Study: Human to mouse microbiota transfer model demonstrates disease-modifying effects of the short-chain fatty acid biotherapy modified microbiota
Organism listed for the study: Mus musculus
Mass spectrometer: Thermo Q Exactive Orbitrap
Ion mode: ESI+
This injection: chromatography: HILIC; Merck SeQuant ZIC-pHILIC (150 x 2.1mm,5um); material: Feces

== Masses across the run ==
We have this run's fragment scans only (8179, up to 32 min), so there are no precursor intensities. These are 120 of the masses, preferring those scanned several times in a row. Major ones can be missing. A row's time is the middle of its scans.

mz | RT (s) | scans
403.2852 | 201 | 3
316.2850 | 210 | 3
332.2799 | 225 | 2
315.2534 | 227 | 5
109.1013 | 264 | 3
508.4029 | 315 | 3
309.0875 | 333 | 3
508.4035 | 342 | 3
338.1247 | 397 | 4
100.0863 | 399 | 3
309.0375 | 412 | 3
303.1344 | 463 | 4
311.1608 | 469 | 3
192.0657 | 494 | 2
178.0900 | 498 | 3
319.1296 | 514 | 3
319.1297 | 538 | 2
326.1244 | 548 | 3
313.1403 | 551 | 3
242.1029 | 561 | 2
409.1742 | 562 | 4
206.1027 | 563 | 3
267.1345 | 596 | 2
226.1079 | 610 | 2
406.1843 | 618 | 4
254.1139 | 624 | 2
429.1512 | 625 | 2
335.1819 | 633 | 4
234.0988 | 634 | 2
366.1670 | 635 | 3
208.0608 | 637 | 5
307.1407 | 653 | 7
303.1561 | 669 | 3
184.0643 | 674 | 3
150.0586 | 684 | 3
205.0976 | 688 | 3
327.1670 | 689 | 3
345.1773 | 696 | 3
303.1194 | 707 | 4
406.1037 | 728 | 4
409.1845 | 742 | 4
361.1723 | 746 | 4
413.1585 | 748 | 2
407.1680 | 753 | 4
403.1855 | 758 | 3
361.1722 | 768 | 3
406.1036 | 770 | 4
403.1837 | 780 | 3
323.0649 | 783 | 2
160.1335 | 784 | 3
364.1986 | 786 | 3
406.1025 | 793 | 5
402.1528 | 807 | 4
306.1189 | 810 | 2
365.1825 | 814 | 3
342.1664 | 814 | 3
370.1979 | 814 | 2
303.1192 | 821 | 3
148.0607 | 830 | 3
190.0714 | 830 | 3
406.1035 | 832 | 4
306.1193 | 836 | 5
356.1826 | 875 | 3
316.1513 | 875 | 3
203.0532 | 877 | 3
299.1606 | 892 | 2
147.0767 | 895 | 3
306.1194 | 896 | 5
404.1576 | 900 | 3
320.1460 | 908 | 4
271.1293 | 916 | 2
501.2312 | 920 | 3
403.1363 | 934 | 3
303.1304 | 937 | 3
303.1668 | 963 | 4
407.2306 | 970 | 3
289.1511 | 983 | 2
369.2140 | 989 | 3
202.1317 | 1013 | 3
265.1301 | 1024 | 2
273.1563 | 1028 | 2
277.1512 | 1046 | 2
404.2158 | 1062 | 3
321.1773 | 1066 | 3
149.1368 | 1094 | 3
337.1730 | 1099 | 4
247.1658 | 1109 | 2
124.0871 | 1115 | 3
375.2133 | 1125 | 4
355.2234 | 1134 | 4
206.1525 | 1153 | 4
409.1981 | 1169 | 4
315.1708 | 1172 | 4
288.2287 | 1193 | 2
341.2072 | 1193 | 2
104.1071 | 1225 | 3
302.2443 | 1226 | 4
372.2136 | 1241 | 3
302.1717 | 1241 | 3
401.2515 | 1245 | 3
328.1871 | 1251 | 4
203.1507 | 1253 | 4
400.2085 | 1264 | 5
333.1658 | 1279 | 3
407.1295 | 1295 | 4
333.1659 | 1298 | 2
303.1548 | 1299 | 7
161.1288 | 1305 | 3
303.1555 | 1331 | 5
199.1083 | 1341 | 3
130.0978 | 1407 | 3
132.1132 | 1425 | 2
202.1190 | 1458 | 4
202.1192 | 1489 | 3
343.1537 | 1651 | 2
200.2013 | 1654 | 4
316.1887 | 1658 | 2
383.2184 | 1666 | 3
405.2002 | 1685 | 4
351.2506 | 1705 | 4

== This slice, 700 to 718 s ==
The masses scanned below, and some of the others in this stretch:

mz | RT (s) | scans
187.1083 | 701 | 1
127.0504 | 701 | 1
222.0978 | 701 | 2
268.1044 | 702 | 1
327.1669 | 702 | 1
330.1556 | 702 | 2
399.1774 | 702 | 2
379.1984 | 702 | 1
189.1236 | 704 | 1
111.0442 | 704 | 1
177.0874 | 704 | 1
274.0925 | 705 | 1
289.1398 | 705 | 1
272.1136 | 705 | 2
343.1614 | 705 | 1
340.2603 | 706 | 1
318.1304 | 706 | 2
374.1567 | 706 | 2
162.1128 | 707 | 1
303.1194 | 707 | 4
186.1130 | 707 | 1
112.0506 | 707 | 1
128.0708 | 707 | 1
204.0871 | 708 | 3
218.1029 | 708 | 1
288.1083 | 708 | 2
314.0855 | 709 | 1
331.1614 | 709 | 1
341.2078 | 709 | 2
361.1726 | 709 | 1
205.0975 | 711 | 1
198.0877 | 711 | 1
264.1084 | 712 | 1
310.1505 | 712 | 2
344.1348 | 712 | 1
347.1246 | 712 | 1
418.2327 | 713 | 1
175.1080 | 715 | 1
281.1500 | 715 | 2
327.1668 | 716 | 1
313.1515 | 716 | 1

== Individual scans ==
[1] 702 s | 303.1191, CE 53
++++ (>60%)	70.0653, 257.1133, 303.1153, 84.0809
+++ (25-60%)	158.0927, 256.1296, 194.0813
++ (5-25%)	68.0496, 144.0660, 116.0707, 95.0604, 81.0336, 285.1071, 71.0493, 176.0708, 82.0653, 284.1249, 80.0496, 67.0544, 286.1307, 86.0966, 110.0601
C12H19N2O7+; most likely C12H18N2O7 as [M+H]+. No structure assigned. Confidence 0.71. Likely class: Carboxylic acids and derivatives.
Annotated peaks:
- 257.1133 = C11H17N2O5+ loss of CH2O2
- 194.0813 = C10H12NO3+ loss of C2H7NO4
- 176.0708 = C10H10NO2+
- 144.0660 = C6H10NO3+ loss of C6H9NO4
- 116.0707 = C5H10NO2+ loss of C7H9NO5
- 110.0601 = C6H8NO+ loss of C6H11NO6
- 95.0604 = C5H7N2+
- 86.0966 = C5H12N+
- 84.0809 = C5H10N+
- 82.0653 = C5H8N+
- 81.0336 = C5H5O+
- 80.0496 = C5H6N+
- 71.0493 = C4H7O+
- 70.0653 = C4H8N+
- 68.0496 = C4H6N+
- 67.0544 = C5H7+

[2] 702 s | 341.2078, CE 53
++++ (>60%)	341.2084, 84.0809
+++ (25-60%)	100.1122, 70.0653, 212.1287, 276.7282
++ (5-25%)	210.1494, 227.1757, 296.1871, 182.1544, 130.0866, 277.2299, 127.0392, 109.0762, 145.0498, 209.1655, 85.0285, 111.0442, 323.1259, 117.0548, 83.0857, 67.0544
Ranked ion formulas (unconfirmed): C17H29N2O5+ 0.61. If right, neutral C17H28N2O5, [M+H]+. Under C17H29N2O5+: fragments: 296.1871 C16H26NO4+, 227.1757 C12H23N2O2+, 212.1287 C11H18NO3+, 210.1494 C12H20NO2+, 209.1655 C12H21N2O+, 182.1544 C11H20NO+, 145.0498 C6H9O4+, 130.0866 C6H12NO2+, 127.0392 C6H7O3+, 117.0548 C5H9O3+, 111.0442 C6H7O2+, 109.0762 C6H9N2+, 100.1122 C6H14N+, 85.0285 C4H5O2+, 84.0809 C5H10N+, 83.0857 C6H11+, 70.0653 C4H8N+, 67.0544 C5H7+. The spectrum may be mixed.

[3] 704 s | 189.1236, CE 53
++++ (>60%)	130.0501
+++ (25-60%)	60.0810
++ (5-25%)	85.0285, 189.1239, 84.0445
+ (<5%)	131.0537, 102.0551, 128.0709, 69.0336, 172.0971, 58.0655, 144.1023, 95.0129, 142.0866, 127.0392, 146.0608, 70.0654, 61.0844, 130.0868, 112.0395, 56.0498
The ion is C8H17N2O3+. Confidence 1.00.
Annotated peaks:
- 189.1239 = C8H17N2O3+ (precursor)
- 130.0501 = C5H8NO3+ loss of C3H9N
- 85.0285 = C4H5O2+ loss of C4H12N2O
- 84.0445 = C4H6NO+ loss of C4H11NO2
- 60.0810 = C3H10N+ loss of C5H7NO3

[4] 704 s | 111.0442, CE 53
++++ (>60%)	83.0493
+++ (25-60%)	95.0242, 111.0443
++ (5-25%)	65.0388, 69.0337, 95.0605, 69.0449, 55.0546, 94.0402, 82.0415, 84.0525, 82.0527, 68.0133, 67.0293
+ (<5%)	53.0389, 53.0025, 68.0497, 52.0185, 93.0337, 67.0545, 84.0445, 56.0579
The ion is C6H7O2+. May be an in-source fragment. Confidence 0.94.
Annotated peaks:
- 111.0443 = C6H7O2+ (precursor)
- 83.0493 = C5H7O+ loss of CO
- 69.0337 = C4H5O+ loss of C2H2O
- 65.0388 = C5H5+ loss of CH2O2
- 55.0546 = C4H7+ loss of C2O2

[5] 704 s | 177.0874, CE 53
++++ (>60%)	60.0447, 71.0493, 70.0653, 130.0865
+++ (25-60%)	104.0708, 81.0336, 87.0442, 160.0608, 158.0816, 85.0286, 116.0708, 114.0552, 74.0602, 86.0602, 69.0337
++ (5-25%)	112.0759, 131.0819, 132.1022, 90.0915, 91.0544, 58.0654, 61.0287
C6H13N2O4+; most likely C6H12N2O4 as [M+H]+. No structure assigned. Confidence 0.80.
Annotated peaks:
- 160.0608 = C6H10NO4+ loss of NH3
- 131.0819 = C5H11N2O2+ loss of CH2O2
- 116.0708 = C5H10NO2+ loss of CH3NO2
- 114.0552 = C5H8NO2+ loss of CH5NO2
- 104.0708 = C4H10NO2+ loss of C2H3NO2
- 90.0915 = C4H12NO+ loss of C2HNO3
- 87.0442 = C4H7O2+ loss of C2H6N2O2
- 86.0602 = C4H8NO+ loss of C2H5NO3
- 85.0286 = C4H5O2+ loss of C2H8N2O2
- 81.0336 = C5H5O+
- 74.0602 = C3H8NO+ loss of C3H5NO3
- 71.0493 = C4H7O+ loss of C2H6N2O3
- 70.0653 = C4H8N+ loss of C2H5NO4
- 69.0337 = C4H5O+ loss of C2H8N2O3
- 61.0287 = C2H5O2+ loss of C4H8N2O2
- 60.0447 = C2H6NO+ loss of C4H7NO3
- 58.0654 = C3H8N+ loss of C3H5NO4

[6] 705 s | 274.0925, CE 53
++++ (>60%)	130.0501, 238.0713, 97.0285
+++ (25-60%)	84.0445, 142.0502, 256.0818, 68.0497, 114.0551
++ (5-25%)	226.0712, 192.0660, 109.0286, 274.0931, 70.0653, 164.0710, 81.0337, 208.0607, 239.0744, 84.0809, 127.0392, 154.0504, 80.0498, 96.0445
The ion is C11H16NO7+. Confidence 0.99. Likely class: Carboxylic acids and derivatives.
Annotated peaks:
- 274.0931 = C11H16NO7+ (precursor)
- 256.0818 = C11H14NO6+ loss of H2O
- 238.0713 = C11H12NO5+ loss of 2 H2O
- 226.0712 = C10H12NO5+ loss of CH4O2
- 208.0607 = C10H10NO4+
- 192.0660 = C10H10NO3+
- 164.0710 = C9H10NO2+ loss of C2H6O5
- 154.0504 = C7H8NO3+ loss of C4H8O4
- 142.0502 = C6H8NO3+ loss of C5H8O4
- 130.0501 = C5H8NO3+ loss of C6H8O4
- 127.0392 = C6H7O3+ loss of C5H9NO4
- 114.0551 = C5H8NO2+ loss of C6H8O5
- 109.0286 = C6H5O2+ loss of C5H11NO5
- 97.0285 = C5H5O2+ loss of C6H11NO5
- 96.0445 = C5H6NO+ loss of C6H10O6
- 84.0809 = C5H10N+ loss of C6H6O7
- 84.0445 = C4H6NO+ loss of C7H10O6
- 81.0337 = C5H5O+ loss of C6H11NO6
- 80.0498 = C5H6N+ loss of C6H10O7
- 70.0653 = C4H8N+
- 68.0497 = C4H6N+
Chance of each structure for C11H17NO8 [M+H-H2O]+:
- N-Fructosyl pyroglutamate, O=C(O)C1CCC(=O)N1CC1(O)OC(CO)C(O)C1O: 0.12
- O=C(O)C1CCC(=O)N1CC1(O)OCC(O)C(O)C1O: 0.07
- O=C(CN1C(=O)CCC1C(=O)O)C(O)C(O)C(O)CO: 0.04
- something else: 0.77

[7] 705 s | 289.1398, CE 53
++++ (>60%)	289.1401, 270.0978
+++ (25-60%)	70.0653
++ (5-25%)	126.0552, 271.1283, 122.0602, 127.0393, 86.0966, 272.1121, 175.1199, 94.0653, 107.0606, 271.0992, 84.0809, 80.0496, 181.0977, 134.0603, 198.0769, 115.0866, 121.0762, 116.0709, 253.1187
Ion formula probably C12H21N2O6+. Confidence 0.83.
Annotated peaks:
- 289.1401 = C12H21N2O6+ (precursor)
- 253.1187 = C12H17N2O4+ loss of 2 H2O
- 198.0769 = C9H12NO4+ loss of C3H9NO2
- 181.0977 = C9H13N2O2+ loss of C3H8O4
- 134.0603 = C8H8NO+
- 127.0393 = C6H7O3+ loss of C6H14N2O3
- 126.0552 = C6H8NO2+ loss of C6H13NO4
- 122.0602 = C7H8NO+ loss of C5H13NO5
- 121.0762 = C7H9N2+ loss of C5H12O6
- 116.0709 = C5H10NO2+ loss of C7H11NO4
- 115.0866 = C5H11N2O+ loss of C7H10O5
- 107.0606 = C6H7N2+ loss of C6H14O6
- 94.0653 = C6H8N+ loss of C6H13NO6
- 86.0966 = C5H12N+
- 84.0809 = C5H10N+
- 80.0496 = C5H6N+
- 70.0653 = C4H8N+

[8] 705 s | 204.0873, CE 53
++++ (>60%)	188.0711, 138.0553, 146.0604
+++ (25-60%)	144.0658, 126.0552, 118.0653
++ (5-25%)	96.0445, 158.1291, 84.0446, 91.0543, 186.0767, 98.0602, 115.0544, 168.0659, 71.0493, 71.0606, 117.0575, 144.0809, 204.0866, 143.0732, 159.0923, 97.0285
Ion formula probably C8H14NO5+. Confidence 0.76.
Annotated peaks:
- 204.0866 = C8H14NO5+ (precursor)
- 186.0767 = C8H12NO4+ loss of H2O
- 168.0659 = C8H10NO3+ loss of 2 H2O
- 144.0658 = C6H10NO3+ loss of C2H4O2
- 138.0553 = C7H8NO2+
- 126.0552 = C6H8NO2+ loss of C2H6O3
- 98.0602 = C5H8NO+ loss of C3H6O4
- 97.0285 = C5H5O2+ loss of C3H9NO3
- 96.0445 = C5H6NO+ loss of C3H8O4
- 91.0543 = C7H7+
- 84.0446 = C4H6NO+ loss of C4H8O4
- 71.0493 = C4H7O+ loss of C4H7NO4
Chance of each structure for C8H15NO6 [M+H-H2O]+:
- N-acetylglucosamine, CC(=O)NC1C(O)OC(CO)C(O)C1O: 0.10
- N-Acetyl-glucopyranosylamine, CC(=O)NC1OC(CO)C(O)C(O)C1O: 0.07
- something else: 0.83

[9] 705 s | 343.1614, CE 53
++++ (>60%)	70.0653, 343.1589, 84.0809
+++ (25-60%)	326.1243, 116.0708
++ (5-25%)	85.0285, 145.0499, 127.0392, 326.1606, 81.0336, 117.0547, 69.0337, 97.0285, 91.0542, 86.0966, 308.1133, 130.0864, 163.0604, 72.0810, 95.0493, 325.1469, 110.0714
Ranked ion formulas (unconfirmed): C20H21F2N2O+ 0.81; C14H23N4O6+ 0.18. If right, neutral C20H20F2N2O, [M+H]+. Under C20H21F2N2O+: assigned ions: 95.0493 C6H7O+, 91.0542 C7H7+, 86.0966 C5H12N+, 84.0809 C5H10N+, 81.0336 C5H5O+, 72.0810 C4H10N+, 70.0653 C4H8N+, 69.0337 C4H5O+. The spectrum may be mixed.

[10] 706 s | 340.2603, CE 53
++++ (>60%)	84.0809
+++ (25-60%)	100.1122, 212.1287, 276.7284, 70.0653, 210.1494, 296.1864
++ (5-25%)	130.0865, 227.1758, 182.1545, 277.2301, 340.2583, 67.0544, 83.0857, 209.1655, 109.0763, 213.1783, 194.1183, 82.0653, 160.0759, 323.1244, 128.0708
Ranked ion formulas (unconfirmed): C18H34N3O3+ 0.49. By mass alone: 130.0865 C6H12NO2+, 128.0708 C6H10NO2+, 109.0763 C6H9N2+, 100.1122 C6H14N+, 84.0809 C5H10N+, 83.0857 C6H11+, 82.0653 C5H8N+, 70.0653 C4H8N+, 67.0544 C5H7+. The spectrum may be mixed.

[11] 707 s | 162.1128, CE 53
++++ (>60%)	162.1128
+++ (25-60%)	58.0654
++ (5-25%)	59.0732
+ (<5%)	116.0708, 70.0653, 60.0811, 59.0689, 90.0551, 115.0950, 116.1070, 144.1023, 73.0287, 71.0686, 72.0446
The ion is C7H16NO3+. Confidence 1.00.
Annotated peaks:
- 162.1128 = C7H16NO3+ (precursor)
- 116.0708 = C5H10NO2+ loss of C2H6O
- 70.0653 = C4H8N+ loss of C3H8O3
- 58.0654 = C3H8N+ loss of C4H8O3

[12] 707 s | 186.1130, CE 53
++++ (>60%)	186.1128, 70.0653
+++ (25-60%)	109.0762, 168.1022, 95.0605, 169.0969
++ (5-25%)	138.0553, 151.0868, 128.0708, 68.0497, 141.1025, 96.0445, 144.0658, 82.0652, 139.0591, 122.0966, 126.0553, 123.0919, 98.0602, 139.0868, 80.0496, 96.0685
The ion is C9H16NO3+. Confidence 0.99.
Annotated peaks:
- 186.1128 = C9H16NO3+ (precursor)
- 168.1022 = C9H14NO2+ loss of H2O
- 144.0658 = C6H10NO3+ loss of C3H6
- 138.0553 = C7H8NO2+
- 128.0708 = C6H10NO2+ loss of C3H6O
- 126.0553 = C6H8NO2+ loss of C3H8O
- 122.0966 = C8H12N+ loss of CH2O2 + H2O
- 98.0602 = C5H8NO+ loss of C4H8O2
- 96.0445 = C5H6NO+ loss of C4H10O2
- 82.0652 = C5H8N+ loss of C4H8O3
- 80.0496 = C5H6N+ loss of C4H10O3
- 70.0653 = C4H8N+ loss of C5H8O3
- 68.0497 = C4H6N+ loss of C5H10O3

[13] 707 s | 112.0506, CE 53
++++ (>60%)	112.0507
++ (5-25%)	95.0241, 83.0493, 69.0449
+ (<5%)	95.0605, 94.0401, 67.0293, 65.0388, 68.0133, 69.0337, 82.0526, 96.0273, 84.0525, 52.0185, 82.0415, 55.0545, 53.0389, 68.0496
The ion is C4H6N3O+. May be an in-source fragment. Confidence 0.96.
Annotated peaks:
- 112.0507 = C4H6N3O+ (precursor)
- 95.0241 = C4H3N2O+ loss of NH3
- 94.0401 = C4H4N3+ loss of H2O
- 69.0449 = C3H5N2+ loss of HNCO
- 68.0133 = C3H2NO+ loss of CH4N2
- 67.0293 = C3H3N2+ loss of CH3NO

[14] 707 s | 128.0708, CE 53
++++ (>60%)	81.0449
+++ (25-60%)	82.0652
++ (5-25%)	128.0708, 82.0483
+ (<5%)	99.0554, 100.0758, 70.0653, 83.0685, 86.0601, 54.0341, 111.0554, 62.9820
The ion is C6H10NO2+. May be an in-source fragment. Some main peaks are unassigned, so the spectrum may be mixed.

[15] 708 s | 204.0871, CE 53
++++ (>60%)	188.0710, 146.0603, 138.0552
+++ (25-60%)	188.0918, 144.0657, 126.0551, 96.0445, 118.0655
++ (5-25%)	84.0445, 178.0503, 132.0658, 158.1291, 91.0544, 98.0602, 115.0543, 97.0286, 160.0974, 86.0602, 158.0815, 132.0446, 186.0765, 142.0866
The ion is C8H14NO5+. Confidence 1.00.
Annotated peaks:
- 186.0765 = C8H12NO4+ loss of H2O
- 160.0974 = C7H14NO3+ loss of CO2
- 158.0815 = C7H12NO3+ loss of CH2O2
- 144.0657 = C6H10NO3+ loss of C2H4O2
- 142.0866 = C7H12NO2+ loss of CH2O3
- 138.0552 = C7H8NO2+
- 132.0658 = C5H10NO3+ loss of C3H4O2
- 132.0446 = C8H6NO+
- 126.0551 = C6H8NO2+ loss of C2H6O3
- 98.0602 = C5H8NO+ loss of C3H6O4
- 97.0286 = C5H5O2+ loss of C3H9NO3
- 96.0445 = C5H6NO+ loss of C3H8O4
- 91.0544 = C7H7+
- 86.0602 = C4H8NO+ loss of C4H6O4
- 84.0445 = C4H6NO+ loss of C4H8O4
Chance of each structure:
- N-acetylglucosamine, CC(=O)NC1C(O)OC(CO)C(O)C1O as [M+H-H2O]+: 0.17
- CC(=O)NC1C2OCC(O2)C(O)C1O as [M+H]+: 0.08
- CC1=NC2C(O1)OC(CO)C(O)C2O as [M+H]+: 0.05
- N-Acetyl-D-Mannosamine, CC(=O)NC(C=O)C(O)C(O)C(O)CO as [M+H-H2O]+: 0.05
- CC(=O)NC1C(O)C(O)OC(CO)C1O as [M+H-H2O]+: 0.04
- something else: 0.61

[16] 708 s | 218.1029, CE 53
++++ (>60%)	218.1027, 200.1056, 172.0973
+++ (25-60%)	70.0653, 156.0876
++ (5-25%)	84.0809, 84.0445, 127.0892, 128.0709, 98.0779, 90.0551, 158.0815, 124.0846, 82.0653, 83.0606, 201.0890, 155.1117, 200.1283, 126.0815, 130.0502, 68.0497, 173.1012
Ion formula probably C9H16NO5+. Confidence 0.59.
Annotated peaks:
- 218.1027 = C9H16NO5+ (precursor)
- 172.0973 = C8H14NO3+ loss of CH2O2
- 158.0815 = C7H12NO3+ loss of C2H4O2
- 130.0502 = C5H8NO3+ loss of C4H8O2
- 128.0709 = C6H10NO2+ loss of C3H6O3
- 90.0551 = C3H8NO2+ loss of C6H8O3
- 84.0809 = C5H10N+ loss of C4H6O5
- 84.0445 = C4H6NO+ loss of C5H10O4
- 82.0653 = C5H8N+ loss of C4H8O5
- 70.0653 = C4H8N+ loss of C5H8O5
- 68.0497 = C4H6N+ loss of C5H10O5

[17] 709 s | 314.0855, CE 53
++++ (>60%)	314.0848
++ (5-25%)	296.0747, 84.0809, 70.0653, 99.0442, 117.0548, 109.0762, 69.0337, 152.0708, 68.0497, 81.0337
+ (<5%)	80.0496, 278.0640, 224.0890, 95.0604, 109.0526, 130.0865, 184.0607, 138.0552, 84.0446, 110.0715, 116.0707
Level 4: C11H17NO8 | [M+Na]+.
Annotated peaks:
- 314.0848 = C11H17NNaO8+ (precursor)
- 296.0747 = C11H15NNaO7+ loss of H2O
- 224.0890 = C9H15NNaO4+ loss of C2H2O4
- 184.0607 = C8H10NO4+ loss of C3H7NaO4
- 152.0708 = C8H10NO2+ loss of C3H7NaO6
- 138.0552 = C7H8NO2+ loss of C4H9NaO6
- 130.0865 = C6H12NO2+ loss of C5H5NaO6
- 117.0548 = C5H9O3+ loss of C6H8NNaO5
- 116.0707 = C5H10NO2+ loss of C6H7NaO6
- 109.0526 = C6H7NO+•
- 99.0442 = C5H7O2+
- 84.0809 = C5H10N+
- 84.0446 = C4H6NO+
- 81.0337 = C5H5O+
- 80.0496 = C5H6N+
- 70.0653 = C4H8N+
- 69.0337 = C4H5O+
- 68.0497 = C4H6N+

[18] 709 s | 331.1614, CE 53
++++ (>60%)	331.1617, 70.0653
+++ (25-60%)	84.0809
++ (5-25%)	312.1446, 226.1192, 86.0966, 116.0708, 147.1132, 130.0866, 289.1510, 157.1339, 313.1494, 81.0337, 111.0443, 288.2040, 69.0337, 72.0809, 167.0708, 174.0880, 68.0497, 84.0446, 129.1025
Ion formula probably C13H23N4O6+. This spectrum alone may not be enough to confirm it. Confidence 0.70.
Annotated peaks:
- 331.1617 = C13H23N4O6+ (precursor)
- 289.1510 = C11H21N4O5+ loss of C2H2O
- 226.1192 = C10H16N3O3+ loss of C3H7NO3
- 174.0880 = C6H12N3O3+ loss of C7H11NO3
- 167.0708 = C9H11O3+ loss of C4H12N4O3
- 157.1339 = C8H17N2O+ loss of C5H6N2O5
- 147.1132 = C6H15N2O2+ loss of C7H8N2O4
- 130.0866 = C6H12NO2+
- 129.1025 = C6H13N2O+
- 116.0708 = C5H10NO2+
- 111.0443 = C6H7O2+
- 86.0966 = C5H12N+
- 84.0809 = C5H10N+
- 84.0446 = C4H6NO+
- 81.0337 = C5H5O+
- 72.0809 = C4H10N+
- 70.0653 = C4H8N+
- 69.0337 = C4H5O+
- 68.0497 = C4H6N+

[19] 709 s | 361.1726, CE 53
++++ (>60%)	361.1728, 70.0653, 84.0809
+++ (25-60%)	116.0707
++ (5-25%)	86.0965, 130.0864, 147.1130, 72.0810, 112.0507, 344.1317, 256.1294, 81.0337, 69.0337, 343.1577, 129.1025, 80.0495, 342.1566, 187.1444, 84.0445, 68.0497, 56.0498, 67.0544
Ion formula probably C14H25N4O7+. This spectrum alone may not be enough to confirm it. Confidence 0.74.
Annotated peaks:
- 361.1728 = C14H25N4O7+ (precursor)
- 256.1294 = C11H18N3O4+ loss of C3H7NO3
- 187.1444 = C9H19N2O2+ loss of C5H6N2O5
- 147.1130 = C6H15N2O2+
- 130.0864 = C6H12NO2+
- 129.1025 = C6H13N2O+
- 116.0707 = C5H10NO2+
- 112.0507 = C4H6N3O+
- 86.0965 = C5H12N+
- 84.0809 = C5H10N+
- 84.0445 = C4H6NO+
- 81.0337 = C5H5O+
- 80.0495 = C5H6N+
- 72.0810 = C4H10N+
- 70.0653 = C4H8N+
- 69.0337 = C4H5O+
- 68.0497 = C4H6N+
- 67.0544 = C5H7+
- 56.0498 = C3H6N+

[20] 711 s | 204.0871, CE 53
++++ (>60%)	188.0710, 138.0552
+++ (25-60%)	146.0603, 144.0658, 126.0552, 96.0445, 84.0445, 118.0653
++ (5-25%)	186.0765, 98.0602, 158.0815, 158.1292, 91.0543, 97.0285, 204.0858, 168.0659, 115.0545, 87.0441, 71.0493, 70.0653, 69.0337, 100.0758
The ion is C8H14NO5+. Confidence 1.00.
Annotated peaks:
- 204.0858 = C8H14NO5+ (precursor)
- 186.0765 = C8H12NO4+ loss of H2O
- 168.0659 = C8H10NO3+ loss of 2 H2O
- 158.0815 = C7H12NO3+ loss of CH2O2
- 144.0658 = C6H10NO3+ loss of C2H4O2
- 138.0552 = C7H8NO2+
- 126.0552 = C6H8NO2+ loss of C2H6O3
- 100.0758 = C5H10NO+ loss of C3H4O4
- 98.0602 = C5H8NO+ loss of C3H6O4
- 97.0285 = C5H5O2+ loss of C3H9NO3
- 96.0445 = C5H6NO+ loss of C3H8O4
- 91.0543 = C7H7+
- 87.0441 = C4H7O2+ loss of C4H7NO3
- 84.0445 = C4H6NO+ loss of C4H8O4
- 71.0493 = C4H7O+ loss of C4H7NO4
- 70.0653 = C4H8N+ loss of C4H6O5
- 69.0337 = C4H5O+ loss of C4H9NO4

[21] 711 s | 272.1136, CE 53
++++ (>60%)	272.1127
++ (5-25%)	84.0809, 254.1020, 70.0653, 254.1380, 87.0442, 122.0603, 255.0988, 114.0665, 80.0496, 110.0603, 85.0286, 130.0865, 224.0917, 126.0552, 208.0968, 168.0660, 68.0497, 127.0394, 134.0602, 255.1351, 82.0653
Ion formula probably C12H18NO6+. This spectrum alone may not be enough to confirm it. Confidence 0.79.
Annotated peaks:
- 272.1127 = C12H18NO6+ (precursor)
- 254.1020 = C12H16NO5+ loss of H2O
- 224.0917 = C11H14NO4+ loss of CH4O2
- 208.0968 = C11H14NO3+ loss of CH2O2 + H2O
- 168.0660 = C8H10NO3+ loss of C4H8O3
- 134.0602 = C8H8NO+ loss of C4H10O5
- 130.0865 = C6H12NO2+ loss of C6H6O4
- 127.0394 = C6H7O3+ loss of C6H11NO3
- 126.0552 = C6H8NO2+ loss of C6H10O4
- 122.0603 = C7H8NO+ loss of C5H10O5
- 110.0603 = C6H8NO+ loss of C6H10O5
- 87.0442 = C4H7O2+ loss of C8H11NO4
- 85.0286 = C4H5O2+ loss of C8H13NO4
- 84.0809 = C5H10N+ loss of C7H8O6
- 82.0653 = C5H8N+ loss of C7H10O6
- 80.0496 = C5H6N+ loss of C7H12O6
- 70.0653 = C4H8N+
- 68.0497 = C4H6N+

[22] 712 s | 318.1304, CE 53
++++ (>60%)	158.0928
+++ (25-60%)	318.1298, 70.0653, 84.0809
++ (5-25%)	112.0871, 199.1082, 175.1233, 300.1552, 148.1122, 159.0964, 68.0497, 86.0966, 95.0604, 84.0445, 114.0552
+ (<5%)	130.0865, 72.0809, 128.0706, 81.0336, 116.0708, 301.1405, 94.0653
Ranked ion formulas (unconfirmed): C12H20N3O7+ 0.89. If right, neutral C12H19N3O7, [M+H]+. Under C12H20N3O7+: fragments: 199.1082 C9H15N2O3+, 175.1233 C11H15N2+, 158.0928 C6H12N3O2+, 148.1122 C10H14N+, 130.0865 C6H12NO2+, 128.0706 C6H10NO2+, 114.0552 C5H8NO2+, 112.0871 C5H10N3+, 95.0604 C5H7N2+, 86.0966 C5H12N+, 84.0809 C5H10N+, 84.0445 C4H6NO+, 72.0809 C4H10N+, 70.0653 C4H8N+, 68.0497 C4H6N+.

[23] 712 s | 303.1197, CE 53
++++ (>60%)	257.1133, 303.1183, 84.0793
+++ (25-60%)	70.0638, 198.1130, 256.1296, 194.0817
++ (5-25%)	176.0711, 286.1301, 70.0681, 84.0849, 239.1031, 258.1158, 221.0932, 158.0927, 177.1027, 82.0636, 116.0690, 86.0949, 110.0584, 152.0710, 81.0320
Mass differences fit CH2O2 to 257.1133, CH2O2 + H2O to 239.1031. By mass alone: 158.0927 C6H12N3O2+, 152.0710 C8H10NO2+.

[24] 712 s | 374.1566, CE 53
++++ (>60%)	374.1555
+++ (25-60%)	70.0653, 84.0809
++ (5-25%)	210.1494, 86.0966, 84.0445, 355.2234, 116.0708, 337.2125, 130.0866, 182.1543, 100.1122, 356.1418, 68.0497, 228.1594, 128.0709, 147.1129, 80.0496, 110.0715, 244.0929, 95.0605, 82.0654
Ion formula probably C15H24N3O8+. This spectrum alone may not be enough to confirm it. Confidence 0.63.
Annotated peaks:
- 374.1555 = C15H24N3O8+ (precursor)
- 244.0929 = C9H14N3O5+ loss of C6H10O3
- 228.1594 = C12H22NO3+ loss of C3H2N2O5
- 210.1494 = C12H20NO2+ loss of C3H4N2O6
- 182.1543 = C11H20NO+ loss of C4H4N2O7
- 147.1129 = C6H15N2O2+
- 130.0866 = C6H12NO2+
- 128.0709 = C6H10NO2+
- 116.0708 = C5H10NO2+
- 110.0715 = C5H8N3+
- 100.1122 = C6H14N+
- 95.0605 = C5H7N2+
- 86.0966 = C5H12N+
- 84.0809 = C5H10N+
- 84.0445 = C4H6NO+
- 82.0654 = C5H8N+
- 80.0496 = C5H6N+
- 70.0653 = C4H8N+
- 68.0497 = C4H6N+

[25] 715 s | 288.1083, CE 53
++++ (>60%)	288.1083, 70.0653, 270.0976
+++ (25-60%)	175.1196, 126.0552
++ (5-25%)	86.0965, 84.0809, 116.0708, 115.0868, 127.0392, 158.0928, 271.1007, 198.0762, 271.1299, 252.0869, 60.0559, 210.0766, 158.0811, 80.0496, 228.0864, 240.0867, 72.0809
The ion is C12H18NO7+. Confidence 0.96.
Annotated peaks:
- 288.1083 = C12H18NO7+ (precursor)
- 270.0976 = C12H16NO6+ loss of H2O
- 252.0869 = C12H14NO5+ loss of 2 H2O
- 240.0867 = C11H14NO5+ loss of CH4O2
- 228.0864 = C10H14NO5+ loss of C2H4O2
- 210.0766 = C10H12NO4+ loss of C2H6O3
- 198.0762 = C9H12NO4+ loss of C3H6O3
- 158.0811 = C7H12NO3+ loss of C5H6O4
- 127.0392 = C6H7O3+ loss of C6H11NO4
- 126.0552 = C6H8NO2+ loss of C6H10O5
- 116.0708 = C5H10NO2+ loss of C7H8O5
- 86.0965 = C5H12N+
- 84.0809 = C5H10N+
- 80.0496 = C5H6N+
- 72.0809 = C4H10N+
- 70.0653 = C4H8N+

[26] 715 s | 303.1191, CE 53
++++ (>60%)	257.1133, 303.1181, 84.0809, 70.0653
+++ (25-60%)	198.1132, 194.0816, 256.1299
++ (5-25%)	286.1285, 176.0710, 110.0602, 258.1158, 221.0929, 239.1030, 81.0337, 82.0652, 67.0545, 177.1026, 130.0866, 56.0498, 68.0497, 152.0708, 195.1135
C12H19N2O7+; most likely C12H18N2O7 as [M+H]+. No structure assigned. Confidence 0.72.
Annotated peaks:
- 303.1181 = C12H19N2O7+ (precursor)
- 257.1133 = C11H17N2O5+ loss of CH2O2
- 239.1030 = C11H15N2O4+ loss of CH2O2 + H2O
- 221.0929 = C11H13N2O3+
- 198.1132 = C10H16NO3+ loss of C2H3NO4
- 195.1135 = C10H15N2O2+ loss of C2H4O5
- 194.0816 = C10H12NO3+ loss of C2H7NO4
- 177.1026 = C10H13N2O+ loss of C2H6O6
- 176.0710 = C10H10NO2+
- 152.0708 = C8H10NO2+ loss of C4H9NO5
- 130.0866 = C6H12NO2+ loss of C6H7NO5
- 110.0602 = C6H8NO+ loss of C6H11NO6
- 84.0809 = C5H10N+
- 82.0652 = C5H8N+
- 81.0337 = C5H5O+
- 70.0653 = C4H8N+
- 68.0497 = C4H6N+
- 67.0545 = C5H7+
- 56.0498 = C3H6N+

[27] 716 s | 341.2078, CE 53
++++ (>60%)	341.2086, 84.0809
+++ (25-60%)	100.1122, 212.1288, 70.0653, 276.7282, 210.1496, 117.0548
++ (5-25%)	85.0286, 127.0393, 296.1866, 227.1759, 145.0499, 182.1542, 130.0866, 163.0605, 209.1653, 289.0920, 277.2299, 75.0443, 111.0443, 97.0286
Ranked ion formulas (unconfirmed): C17H29N2O5+ 0.64. If right, neutral C17H28N2O5, [M+H]+. Under C17H29N2O5+: assigned ions: 296.1866 C16H26NO4+, 227.1759 C12H23N2O2+, 212.1288 C11H18NO3+, 210.1496 C12H20NO2+, 209.1653 C12H21N2O+, 182.1542 C11H20NO+, 163.0605 C6H11O5+, 145.0499 C6H9O4+, 130.0866 C6H12NO2+, 127.0393 C6H7O3+, 117.0548 C5H9O3+, 111.0443 C6H7O2+, 100.1122 C6H14N+, 97.0286 C5H5O2+, 85.0286 C4H5O2+, 84.0809 C5H10N+, 75.0443 C3H7O2+, 70.0653 C4H8N+. The spectrum may be mixed.

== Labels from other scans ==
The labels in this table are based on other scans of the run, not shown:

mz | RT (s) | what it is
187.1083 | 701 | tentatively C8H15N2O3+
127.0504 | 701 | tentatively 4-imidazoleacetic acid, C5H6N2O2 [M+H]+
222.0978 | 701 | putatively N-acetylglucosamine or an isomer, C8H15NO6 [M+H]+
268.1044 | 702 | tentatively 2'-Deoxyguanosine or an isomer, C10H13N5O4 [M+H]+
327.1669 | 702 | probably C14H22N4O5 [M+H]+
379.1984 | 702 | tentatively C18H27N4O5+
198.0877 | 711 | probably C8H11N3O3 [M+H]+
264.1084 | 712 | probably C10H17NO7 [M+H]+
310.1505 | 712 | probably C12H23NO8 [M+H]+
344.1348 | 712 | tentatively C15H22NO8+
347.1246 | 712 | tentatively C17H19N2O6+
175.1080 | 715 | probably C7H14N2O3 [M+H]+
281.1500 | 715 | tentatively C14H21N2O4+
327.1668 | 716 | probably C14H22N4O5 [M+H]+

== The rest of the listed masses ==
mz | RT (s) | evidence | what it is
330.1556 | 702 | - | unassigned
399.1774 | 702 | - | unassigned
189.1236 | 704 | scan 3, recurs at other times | C8H17N2O3+ (perhaps background, or a peak's tail)
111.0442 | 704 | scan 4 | probably C6H7O2+
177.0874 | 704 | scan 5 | probably C6H12N2O4 [M+H]+
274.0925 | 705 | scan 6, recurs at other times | C11H16NO7+ (perhaps background, or a peak's tail)
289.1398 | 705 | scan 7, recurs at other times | tentatively C12H21N2O6+ (perhaps background, or a peak's tail)
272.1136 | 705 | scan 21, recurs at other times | tentatively C12H18NO6+ (perhaps background, or a peak's tail)
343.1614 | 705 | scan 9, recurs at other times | unassigned (perhaps background, or a peak's tail)
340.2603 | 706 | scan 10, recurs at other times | unassigned (perhaps background, or a peak's tail)
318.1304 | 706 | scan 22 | unassigned
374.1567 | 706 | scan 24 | tentatively C15H24N3O8+
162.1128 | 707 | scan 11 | C7H16NO3+
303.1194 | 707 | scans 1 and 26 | probably C12H18N2O7 [M+H]+
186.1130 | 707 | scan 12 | C9H16NO3+
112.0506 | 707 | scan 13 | probably C4H6N3O+
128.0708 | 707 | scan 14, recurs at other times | probably C6H10NO2+ (the spectrum may be mixed) (perhaps background, or a peak's tail)
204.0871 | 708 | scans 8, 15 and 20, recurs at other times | tentatively C8H14NO5+ (perhaps background, or a peak's tail)
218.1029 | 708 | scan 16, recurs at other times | tentatively C9H16NO5+ (perhaps background, or a peak's tail)
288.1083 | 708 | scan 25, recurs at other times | C12H18NO7+ (perhaps background, or a peak's tail)
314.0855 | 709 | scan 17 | probably C11H17NO8 [M+Na]+
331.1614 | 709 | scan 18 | tentatively C13H23N4O6+
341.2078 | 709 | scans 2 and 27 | unassigned
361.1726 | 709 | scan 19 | tentatively C14H25N4O7+
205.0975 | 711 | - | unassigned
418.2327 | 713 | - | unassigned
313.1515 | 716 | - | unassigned